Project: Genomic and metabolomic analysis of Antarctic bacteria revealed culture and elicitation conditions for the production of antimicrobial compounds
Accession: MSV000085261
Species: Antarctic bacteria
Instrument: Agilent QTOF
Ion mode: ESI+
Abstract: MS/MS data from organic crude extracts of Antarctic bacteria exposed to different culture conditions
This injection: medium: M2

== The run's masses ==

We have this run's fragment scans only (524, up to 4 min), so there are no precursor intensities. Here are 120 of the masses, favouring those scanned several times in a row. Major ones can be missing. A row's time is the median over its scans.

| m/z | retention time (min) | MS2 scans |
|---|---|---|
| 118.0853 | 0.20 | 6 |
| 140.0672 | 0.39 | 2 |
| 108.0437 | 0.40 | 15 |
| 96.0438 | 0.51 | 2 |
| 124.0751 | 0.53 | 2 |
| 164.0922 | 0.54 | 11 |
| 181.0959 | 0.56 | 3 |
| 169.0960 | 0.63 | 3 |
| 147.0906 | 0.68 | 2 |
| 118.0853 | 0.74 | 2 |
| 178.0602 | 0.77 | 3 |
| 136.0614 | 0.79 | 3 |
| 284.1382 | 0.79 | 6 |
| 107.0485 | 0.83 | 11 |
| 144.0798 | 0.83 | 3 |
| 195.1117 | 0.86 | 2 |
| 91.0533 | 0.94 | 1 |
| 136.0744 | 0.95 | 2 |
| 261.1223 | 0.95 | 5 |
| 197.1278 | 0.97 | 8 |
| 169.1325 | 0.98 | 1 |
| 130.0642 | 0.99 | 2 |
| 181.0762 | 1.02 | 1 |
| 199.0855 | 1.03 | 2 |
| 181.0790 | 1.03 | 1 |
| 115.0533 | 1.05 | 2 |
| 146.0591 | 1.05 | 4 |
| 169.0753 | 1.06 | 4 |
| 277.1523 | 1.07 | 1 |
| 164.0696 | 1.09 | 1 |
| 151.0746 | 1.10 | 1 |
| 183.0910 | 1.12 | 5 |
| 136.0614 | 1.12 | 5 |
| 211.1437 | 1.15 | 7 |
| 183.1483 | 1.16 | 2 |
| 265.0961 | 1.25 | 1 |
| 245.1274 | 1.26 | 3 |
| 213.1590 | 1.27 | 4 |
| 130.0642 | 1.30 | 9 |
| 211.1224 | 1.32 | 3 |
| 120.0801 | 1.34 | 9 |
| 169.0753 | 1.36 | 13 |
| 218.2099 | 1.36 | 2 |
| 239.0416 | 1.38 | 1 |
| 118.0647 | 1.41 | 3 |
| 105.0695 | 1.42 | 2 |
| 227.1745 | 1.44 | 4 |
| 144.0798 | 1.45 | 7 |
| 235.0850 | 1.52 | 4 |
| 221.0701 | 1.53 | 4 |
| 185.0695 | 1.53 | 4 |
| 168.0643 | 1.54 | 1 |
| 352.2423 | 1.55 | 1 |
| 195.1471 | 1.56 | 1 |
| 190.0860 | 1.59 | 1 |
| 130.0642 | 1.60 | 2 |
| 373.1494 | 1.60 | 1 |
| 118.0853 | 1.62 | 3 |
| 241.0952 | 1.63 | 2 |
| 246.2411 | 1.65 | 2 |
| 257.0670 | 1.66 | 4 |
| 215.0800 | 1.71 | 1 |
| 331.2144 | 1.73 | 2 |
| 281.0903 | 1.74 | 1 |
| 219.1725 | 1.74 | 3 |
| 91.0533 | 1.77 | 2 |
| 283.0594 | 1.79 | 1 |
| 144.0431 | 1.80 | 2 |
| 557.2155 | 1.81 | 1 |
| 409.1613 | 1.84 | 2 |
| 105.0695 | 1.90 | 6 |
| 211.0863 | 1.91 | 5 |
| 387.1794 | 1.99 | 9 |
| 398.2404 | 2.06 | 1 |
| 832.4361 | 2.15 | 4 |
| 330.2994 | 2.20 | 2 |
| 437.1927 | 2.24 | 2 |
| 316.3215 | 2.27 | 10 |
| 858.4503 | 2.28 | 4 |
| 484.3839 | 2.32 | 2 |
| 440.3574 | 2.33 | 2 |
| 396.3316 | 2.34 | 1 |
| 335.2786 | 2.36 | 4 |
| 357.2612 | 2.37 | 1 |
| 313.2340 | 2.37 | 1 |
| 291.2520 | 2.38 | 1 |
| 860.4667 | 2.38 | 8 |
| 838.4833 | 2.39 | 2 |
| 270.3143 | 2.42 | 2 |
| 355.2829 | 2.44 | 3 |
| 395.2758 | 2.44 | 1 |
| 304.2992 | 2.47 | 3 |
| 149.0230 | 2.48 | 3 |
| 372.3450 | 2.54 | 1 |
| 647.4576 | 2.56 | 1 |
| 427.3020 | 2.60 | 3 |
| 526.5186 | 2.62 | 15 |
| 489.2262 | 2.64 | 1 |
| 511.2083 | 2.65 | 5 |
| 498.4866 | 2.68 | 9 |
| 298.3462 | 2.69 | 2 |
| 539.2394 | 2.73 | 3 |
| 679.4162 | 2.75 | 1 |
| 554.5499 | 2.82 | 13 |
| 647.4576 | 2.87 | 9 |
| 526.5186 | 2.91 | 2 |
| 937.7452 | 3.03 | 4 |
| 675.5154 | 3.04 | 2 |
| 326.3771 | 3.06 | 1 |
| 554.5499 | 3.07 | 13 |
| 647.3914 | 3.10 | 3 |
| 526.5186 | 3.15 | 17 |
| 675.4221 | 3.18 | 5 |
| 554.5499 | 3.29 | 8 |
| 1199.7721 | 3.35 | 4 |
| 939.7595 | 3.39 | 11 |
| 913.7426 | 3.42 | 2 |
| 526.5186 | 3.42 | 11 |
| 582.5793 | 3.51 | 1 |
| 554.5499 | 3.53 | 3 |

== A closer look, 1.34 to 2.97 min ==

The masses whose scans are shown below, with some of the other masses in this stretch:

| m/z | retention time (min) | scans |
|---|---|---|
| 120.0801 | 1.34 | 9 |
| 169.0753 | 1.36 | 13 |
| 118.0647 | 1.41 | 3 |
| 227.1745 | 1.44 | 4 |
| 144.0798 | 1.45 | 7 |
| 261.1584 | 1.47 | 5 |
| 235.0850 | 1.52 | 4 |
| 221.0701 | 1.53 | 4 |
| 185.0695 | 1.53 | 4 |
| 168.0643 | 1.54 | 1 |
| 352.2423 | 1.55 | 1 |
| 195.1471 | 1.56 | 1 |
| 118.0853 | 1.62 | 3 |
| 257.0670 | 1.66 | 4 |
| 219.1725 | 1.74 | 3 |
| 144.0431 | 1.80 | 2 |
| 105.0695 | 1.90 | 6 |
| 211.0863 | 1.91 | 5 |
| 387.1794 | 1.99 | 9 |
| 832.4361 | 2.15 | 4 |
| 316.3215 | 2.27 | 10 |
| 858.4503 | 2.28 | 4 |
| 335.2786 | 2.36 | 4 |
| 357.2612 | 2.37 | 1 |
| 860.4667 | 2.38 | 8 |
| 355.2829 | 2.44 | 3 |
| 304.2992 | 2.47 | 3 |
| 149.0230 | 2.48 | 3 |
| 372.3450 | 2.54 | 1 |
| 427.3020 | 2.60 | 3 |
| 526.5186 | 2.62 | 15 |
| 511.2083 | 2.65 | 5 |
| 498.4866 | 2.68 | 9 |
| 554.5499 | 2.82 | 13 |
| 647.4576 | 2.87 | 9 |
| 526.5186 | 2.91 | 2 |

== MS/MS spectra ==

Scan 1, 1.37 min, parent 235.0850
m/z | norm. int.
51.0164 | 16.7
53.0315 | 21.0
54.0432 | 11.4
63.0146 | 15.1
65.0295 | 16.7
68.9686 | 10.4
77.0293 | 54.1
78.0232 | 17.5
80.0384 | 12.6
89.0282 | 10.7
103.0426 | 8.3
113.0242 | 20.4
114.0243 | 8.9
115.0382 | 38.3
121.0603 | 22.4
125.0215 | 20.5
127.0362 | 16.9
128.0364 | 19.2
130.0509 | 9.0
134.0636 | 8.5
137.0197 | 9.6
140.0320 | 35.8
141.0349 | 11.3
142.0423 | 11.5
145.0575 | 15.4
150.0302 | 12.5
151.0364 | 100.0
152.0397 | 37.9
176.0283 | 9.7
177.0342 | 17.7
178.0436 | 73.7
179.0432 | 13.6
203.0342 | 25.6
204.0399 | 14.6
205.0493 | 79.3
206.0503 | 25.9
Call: The ion is C15H11N2O+. This scan alone may not settle the call. Some main peaks are unassigned, so the spectrum may be mixed.

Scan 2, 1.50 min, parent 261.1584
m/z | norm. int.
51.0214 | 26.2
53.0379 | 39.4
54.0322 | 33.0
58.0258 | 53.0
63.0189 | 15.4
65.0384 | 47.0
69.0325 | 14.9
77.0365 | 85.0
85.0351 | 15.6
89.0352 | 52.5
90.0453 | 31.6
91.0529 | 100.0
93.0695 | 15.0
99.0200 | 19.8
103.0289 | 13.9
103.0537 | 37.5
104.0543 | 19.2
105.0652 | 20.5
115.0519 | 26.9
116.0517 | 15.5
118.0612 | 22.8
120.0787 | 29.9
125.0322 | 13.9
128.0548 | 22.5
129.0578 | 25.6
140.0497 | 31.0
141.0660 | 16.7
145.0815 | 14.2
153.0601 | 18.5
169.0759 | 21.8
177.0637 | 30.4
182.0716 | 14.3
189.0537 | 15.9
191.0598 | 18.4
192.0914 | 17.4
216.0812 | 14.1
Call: Ion C15H21N2O2+, likely [M+H]+ of C15H20N2O2; structure open. This scan alone may not settle the call. Estimated probability 0.75.
Peak assignments: 51.0214 = C4H3+; 53.0379 = C4H5+; 54.0322 = C3H4N+; 65.0384 = C5H5+; 69.0325 = C4H5O+; 89.0352 = C2H5N2O2+; 91.0529 = C7H7+; 93.0695 = C7H9+; 99.0200 = C3H3N2O2+; 103.0537 = C8H7+; 105.0652 = C3H9N2O2+; 140.0497 = C10H6N+; 141.0660 = C6H9N2O2+; 177.0637 = C9H9N2O2+ loss of C6H12

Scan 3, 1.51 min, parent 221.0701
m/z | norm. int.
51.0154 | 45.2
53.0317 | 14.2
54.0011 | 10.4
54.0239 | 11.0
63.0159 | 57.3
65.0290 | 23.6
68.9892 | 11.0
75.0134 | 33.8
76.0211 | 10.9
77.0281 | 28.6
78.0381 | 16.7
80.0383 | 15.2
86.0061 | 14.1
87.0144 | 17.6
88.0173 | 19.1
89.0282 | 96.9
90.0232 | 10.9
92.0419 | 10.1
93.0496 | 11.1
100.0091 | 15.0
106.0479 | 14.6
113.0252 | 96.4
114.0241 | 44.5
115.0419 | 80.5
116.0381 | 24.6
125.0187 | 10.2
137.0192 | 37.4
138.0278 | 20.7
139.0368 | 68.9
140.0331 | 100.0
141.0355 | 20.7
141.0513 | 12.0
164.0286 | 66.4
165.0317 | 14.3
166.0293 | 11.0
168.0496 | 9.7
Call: The ion is C14H9N2O+. This scan alone may not settle the call. Some main peaks are unassigned, so the spectrum may be mixed.

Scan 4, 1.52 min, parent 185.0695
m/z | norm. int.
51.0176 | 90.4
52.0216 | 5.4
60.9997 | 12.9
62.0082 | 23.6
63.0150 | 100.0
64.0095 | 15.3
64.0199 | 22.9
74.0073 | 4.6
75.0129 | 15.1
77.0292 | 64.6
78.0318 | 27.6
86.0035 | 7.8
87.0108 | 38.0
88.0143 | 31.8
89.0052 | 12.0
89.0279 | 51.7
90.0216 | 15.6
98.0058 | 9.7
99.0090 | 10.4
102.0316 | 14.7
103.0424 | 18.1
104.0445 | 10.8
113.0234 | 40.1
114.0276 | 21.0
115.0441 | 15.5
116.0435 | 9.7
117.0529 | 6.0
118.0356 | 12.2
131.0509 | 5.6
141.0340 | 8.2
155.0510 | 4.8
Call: Tentative composition C11H9N2O+. This scan alone may not settle the call. Some main peaks are unassigned, so the spectrum may be mixed.

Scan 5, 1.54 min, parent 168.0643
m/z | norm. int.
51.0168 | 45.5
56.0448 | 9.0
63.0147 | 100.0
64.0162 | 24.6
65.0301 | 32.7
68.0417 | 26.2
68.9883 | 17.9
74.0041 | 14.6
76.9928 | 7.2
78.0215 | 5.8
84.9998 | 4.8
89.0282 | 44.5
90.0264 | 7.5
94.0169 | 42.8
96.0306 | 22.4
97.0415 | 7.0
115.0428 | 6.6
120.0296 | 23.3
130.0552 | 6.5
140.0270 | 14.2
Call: Tentative composition C8H10NO3+. This scan alone may not settle the call. Some main peaks are unassigned, so the spectrum may be mixed.

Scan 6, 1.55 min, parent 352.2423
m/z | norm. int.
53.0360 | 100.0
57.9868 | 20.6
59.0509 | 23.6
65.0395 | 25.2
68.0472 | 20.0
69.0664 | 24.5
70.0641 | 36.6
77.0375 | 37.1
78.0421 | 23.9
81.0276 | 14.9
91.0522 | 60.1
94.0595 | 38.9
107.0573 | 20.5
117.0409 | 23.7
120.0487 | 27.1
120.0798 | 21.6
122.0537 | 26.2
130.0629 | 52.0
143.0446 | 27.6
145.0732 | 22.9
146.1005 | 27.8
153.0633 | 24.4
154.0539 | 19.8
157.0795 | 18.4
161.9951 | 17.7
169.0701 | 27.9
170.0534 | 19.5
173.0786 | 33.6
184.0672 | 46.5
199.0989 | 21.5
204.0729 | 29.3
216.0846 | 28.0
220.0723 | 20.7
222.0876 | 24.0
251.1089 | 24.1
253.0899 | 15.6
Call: Fragments with one fitting formula: 70.0641 C4H8N+, 65.0395 C5H5+.

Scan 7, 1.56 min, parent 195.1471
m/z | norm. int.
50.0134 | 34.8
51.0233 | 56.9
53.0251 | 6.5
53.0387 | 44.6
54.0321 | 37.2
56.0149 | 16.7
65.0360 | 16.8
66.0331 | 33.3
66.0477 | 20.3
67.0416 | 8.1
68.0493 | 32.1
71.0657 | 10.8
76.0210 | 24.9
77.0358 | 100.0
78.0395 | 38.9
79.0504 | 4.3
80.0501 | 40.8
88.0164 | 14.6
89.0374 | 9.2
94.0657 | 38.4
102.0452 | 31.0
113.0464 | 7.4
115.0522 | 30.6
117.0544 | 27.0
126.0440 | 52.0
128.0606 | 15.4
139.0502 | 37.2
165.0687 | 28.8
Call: Tentative composition C11H19N2O+. This scan alone may not settle the call. Some main peaks are unassigned, so the spectrum may be mixed.

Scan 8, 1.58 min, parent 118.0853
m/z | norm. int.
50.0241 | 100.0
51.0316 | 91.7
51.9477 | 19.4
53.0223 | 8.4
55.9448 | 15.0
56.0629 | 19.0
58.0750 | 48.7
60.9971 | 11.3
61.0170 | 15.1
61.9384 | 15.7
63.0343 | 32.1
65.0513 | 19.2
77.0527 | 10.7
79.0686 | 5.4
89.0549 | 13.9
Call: The ion is C5H12NO2+.

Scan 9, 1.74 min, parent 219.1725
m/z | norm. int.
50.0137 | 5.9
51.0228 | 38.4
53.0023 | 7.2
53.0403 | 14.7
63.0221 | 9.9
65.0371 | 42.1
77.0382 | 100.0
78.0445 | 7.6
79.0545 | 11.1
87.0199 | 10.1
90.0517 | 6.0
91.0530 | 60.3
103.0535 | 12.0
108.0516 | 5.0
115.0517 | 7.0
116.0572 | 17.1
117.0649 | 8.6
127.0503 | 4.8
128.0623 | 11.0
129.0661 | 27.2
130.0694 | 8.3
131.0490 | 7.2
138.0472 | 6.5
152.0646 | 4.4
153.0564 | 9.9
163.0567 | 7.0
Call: The ion is C15H23O+. Estimated probability 0.99.
Peak assignments: 51.0228 = C4H3+; 53.0023 = C3HO+; 63.0221 = C5H3+; 65.0371 = C5H5+; 77.0382 = C6H5+; 79.0545 = C6H7+; 91.0530 = C7H7+; 103.0535 = C8H7+

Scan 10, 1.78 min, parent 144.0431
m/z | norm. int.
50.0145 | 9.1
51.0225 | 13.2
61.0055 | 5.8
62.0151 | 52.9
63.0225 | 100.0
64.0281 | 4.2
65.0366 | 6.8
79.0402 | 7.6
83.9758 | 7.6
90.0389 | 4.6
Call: The ion is C9H6NO+. Estimated probability 1.00.
Peak assignments: 51.0225 = C4H3+ loss of C5H3NO; 63.0225 = C5H3+ loss of C4H3NO

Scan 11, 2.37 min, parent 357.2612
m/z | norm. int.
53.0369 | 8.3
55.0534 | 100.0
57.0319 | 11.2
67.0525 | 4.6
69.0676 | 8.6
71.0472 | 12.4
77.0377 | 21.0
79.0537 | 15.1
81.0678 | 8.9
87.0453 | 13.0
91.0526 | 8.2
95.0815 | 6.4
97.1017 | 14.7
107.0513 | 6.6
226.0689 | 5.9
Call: Ion C20H37O5+, likely [M+H]+ of C20H36O5; structure open. Estimated probability 0.91.
Peak assignments: 53.0369 = C4H5+; 55.0534 = C4H7+; 57.0319 = C3H5O+; 67.0525 = C5H7+; 77.0377 = C6H5+; 79.0537 = C6H7+; 87.0453 = C4H7O2+; 91.0526 = C7H7+; 97.1017 = C7H13+

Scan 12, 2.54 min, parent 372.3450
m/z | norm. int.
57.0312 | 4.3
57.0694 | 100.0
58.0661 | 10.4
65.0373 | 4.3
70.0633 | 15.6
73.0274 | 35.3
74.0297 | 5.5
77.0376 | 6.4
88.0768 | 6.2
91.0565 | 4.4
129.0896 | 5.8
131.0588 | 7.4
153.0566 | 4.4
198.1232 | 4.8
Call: The ion is C22H46NO3+. Estimated probability 0.99. Likely class: Fatty Acyls.
Peak assignments: 57.0694 = C4H9+; 58.0661 = C3H8N+; 65.0373 = C5H5+; 70.0633 = C4H8N+; 73.0274 = C3H5O2+; 77.0376 = C6H5+; 88.0768 = C4H10NO+; 129.0896 = C7H13O2+

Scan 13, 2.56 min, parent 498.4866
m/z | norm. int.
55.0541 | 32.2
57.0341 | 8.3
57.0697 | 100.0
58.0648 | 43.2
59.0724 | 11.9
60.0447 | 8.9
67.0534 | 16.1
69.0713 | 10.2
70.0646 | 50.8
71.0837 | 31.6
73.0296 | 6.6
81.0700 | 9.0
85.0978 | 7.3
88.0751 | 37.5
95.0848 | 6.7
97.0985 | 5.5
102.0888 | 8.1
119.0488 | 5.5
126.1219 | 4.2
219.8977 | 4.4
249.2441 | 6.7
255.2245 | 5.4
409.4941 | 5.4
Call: The ion is C31H64NO3+. Estimated probability 0.93.
Peak assignments: 55.0541 = C4H7+; 57.0341 = C3H5O+; 57.0697 = C4H9+; 67.0534 = C5H7+; 69.0713 = C5H9+; 71.0837 = C5H11+; 73.0296 = C3H5O2+; 81.0700 = C6H9+; 95.0848 = C7H11+

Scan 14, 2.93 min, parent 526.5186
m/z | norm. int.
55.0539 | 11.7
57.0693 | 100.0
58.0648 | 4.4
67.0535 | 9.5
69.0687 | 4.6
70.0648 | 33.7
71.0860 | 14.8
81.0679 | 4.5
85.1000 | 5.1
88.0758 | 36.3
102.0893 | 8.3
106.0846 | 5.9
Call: The ion is C33H68NO3+. Estimated probability 0.96.
Peak assignments: 55.0539 = C4H7+; 57.0693 = C4H9+; 67.0535 = C5H7+; 69.0687 = C5H9+; 71.0860 = C5H11+; 85.1000 = C6H13+

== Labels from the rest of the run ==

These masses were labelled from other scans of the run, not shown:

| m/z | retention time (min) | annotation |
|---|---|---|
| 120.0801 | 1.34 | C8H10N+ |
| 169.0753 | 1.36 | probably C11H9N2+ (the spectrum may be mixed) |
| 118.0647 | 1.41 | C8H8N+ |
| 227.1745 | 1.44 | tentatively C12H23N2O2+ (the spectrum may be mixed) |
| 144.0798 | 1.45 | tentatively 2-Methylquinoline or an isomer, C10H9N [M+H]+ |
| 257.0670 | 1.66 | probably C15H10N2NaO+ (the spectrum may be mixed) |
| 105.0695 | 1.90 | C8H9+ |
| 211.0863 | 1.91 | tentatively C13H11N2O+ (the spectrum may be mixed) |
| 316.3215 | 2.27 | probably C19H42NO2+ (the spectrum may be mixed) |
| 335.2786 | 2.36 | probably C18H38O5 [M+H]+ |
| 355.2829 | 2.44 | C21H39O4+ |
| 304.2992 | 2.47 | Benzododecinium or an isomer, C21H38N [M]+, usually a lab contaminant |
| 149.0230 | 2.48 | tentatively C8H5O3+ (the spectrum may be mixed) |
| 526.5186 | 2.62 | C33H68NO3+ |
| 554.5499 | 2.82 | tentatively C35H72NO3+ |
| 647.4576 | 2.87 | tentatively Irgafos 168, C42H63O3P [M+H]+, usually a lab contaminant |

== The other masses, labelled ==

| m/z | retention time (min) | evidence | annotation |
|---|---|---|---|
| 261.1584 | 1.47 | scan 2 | probably C15H20N2O2 [M+H]+ |
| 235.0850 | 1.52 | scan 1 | probably C15H11N2O+ (the spectrum may be mixed) |
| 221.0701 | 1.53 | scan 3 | probably C14H9N2O+ (the spectrum may be mixed) |
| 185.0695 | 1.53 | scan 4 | tentatively C11H9N2O+ (the spectrum may be mixed) |
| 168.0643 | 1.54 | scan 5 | tentatively C8H10NO3+ (the spectrum may be mixed) |
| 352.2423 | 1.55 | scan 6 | unlabelled |
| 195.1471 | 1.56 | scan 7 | tentatively C11H19N2O+ (the spectrum may be mixed) |
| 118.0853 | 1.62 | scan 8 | probably C5H12NO2+ |
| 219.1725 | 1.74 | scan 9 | C15H23O+ |
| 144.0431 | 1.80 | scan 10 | C9H6NO+ |
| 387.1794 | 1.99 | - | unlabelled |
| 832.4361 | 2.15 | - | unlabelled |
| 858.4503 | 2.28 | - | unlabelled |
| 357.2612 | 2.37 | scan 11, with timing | probably C20H36O5 [M+H]+, though it may just be [M+Na]+ of the molecule that gives 335.2786 (C18H38O5) |
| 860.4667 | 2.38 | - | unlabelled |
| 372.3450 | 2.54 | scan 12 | C22H46NO3+ |
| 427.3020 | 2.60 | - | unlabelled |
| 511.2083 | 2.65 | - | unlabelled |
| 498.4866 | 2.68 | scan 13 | C31H64NO3+ |
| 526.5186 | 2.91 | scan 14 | C33H68NO3+ |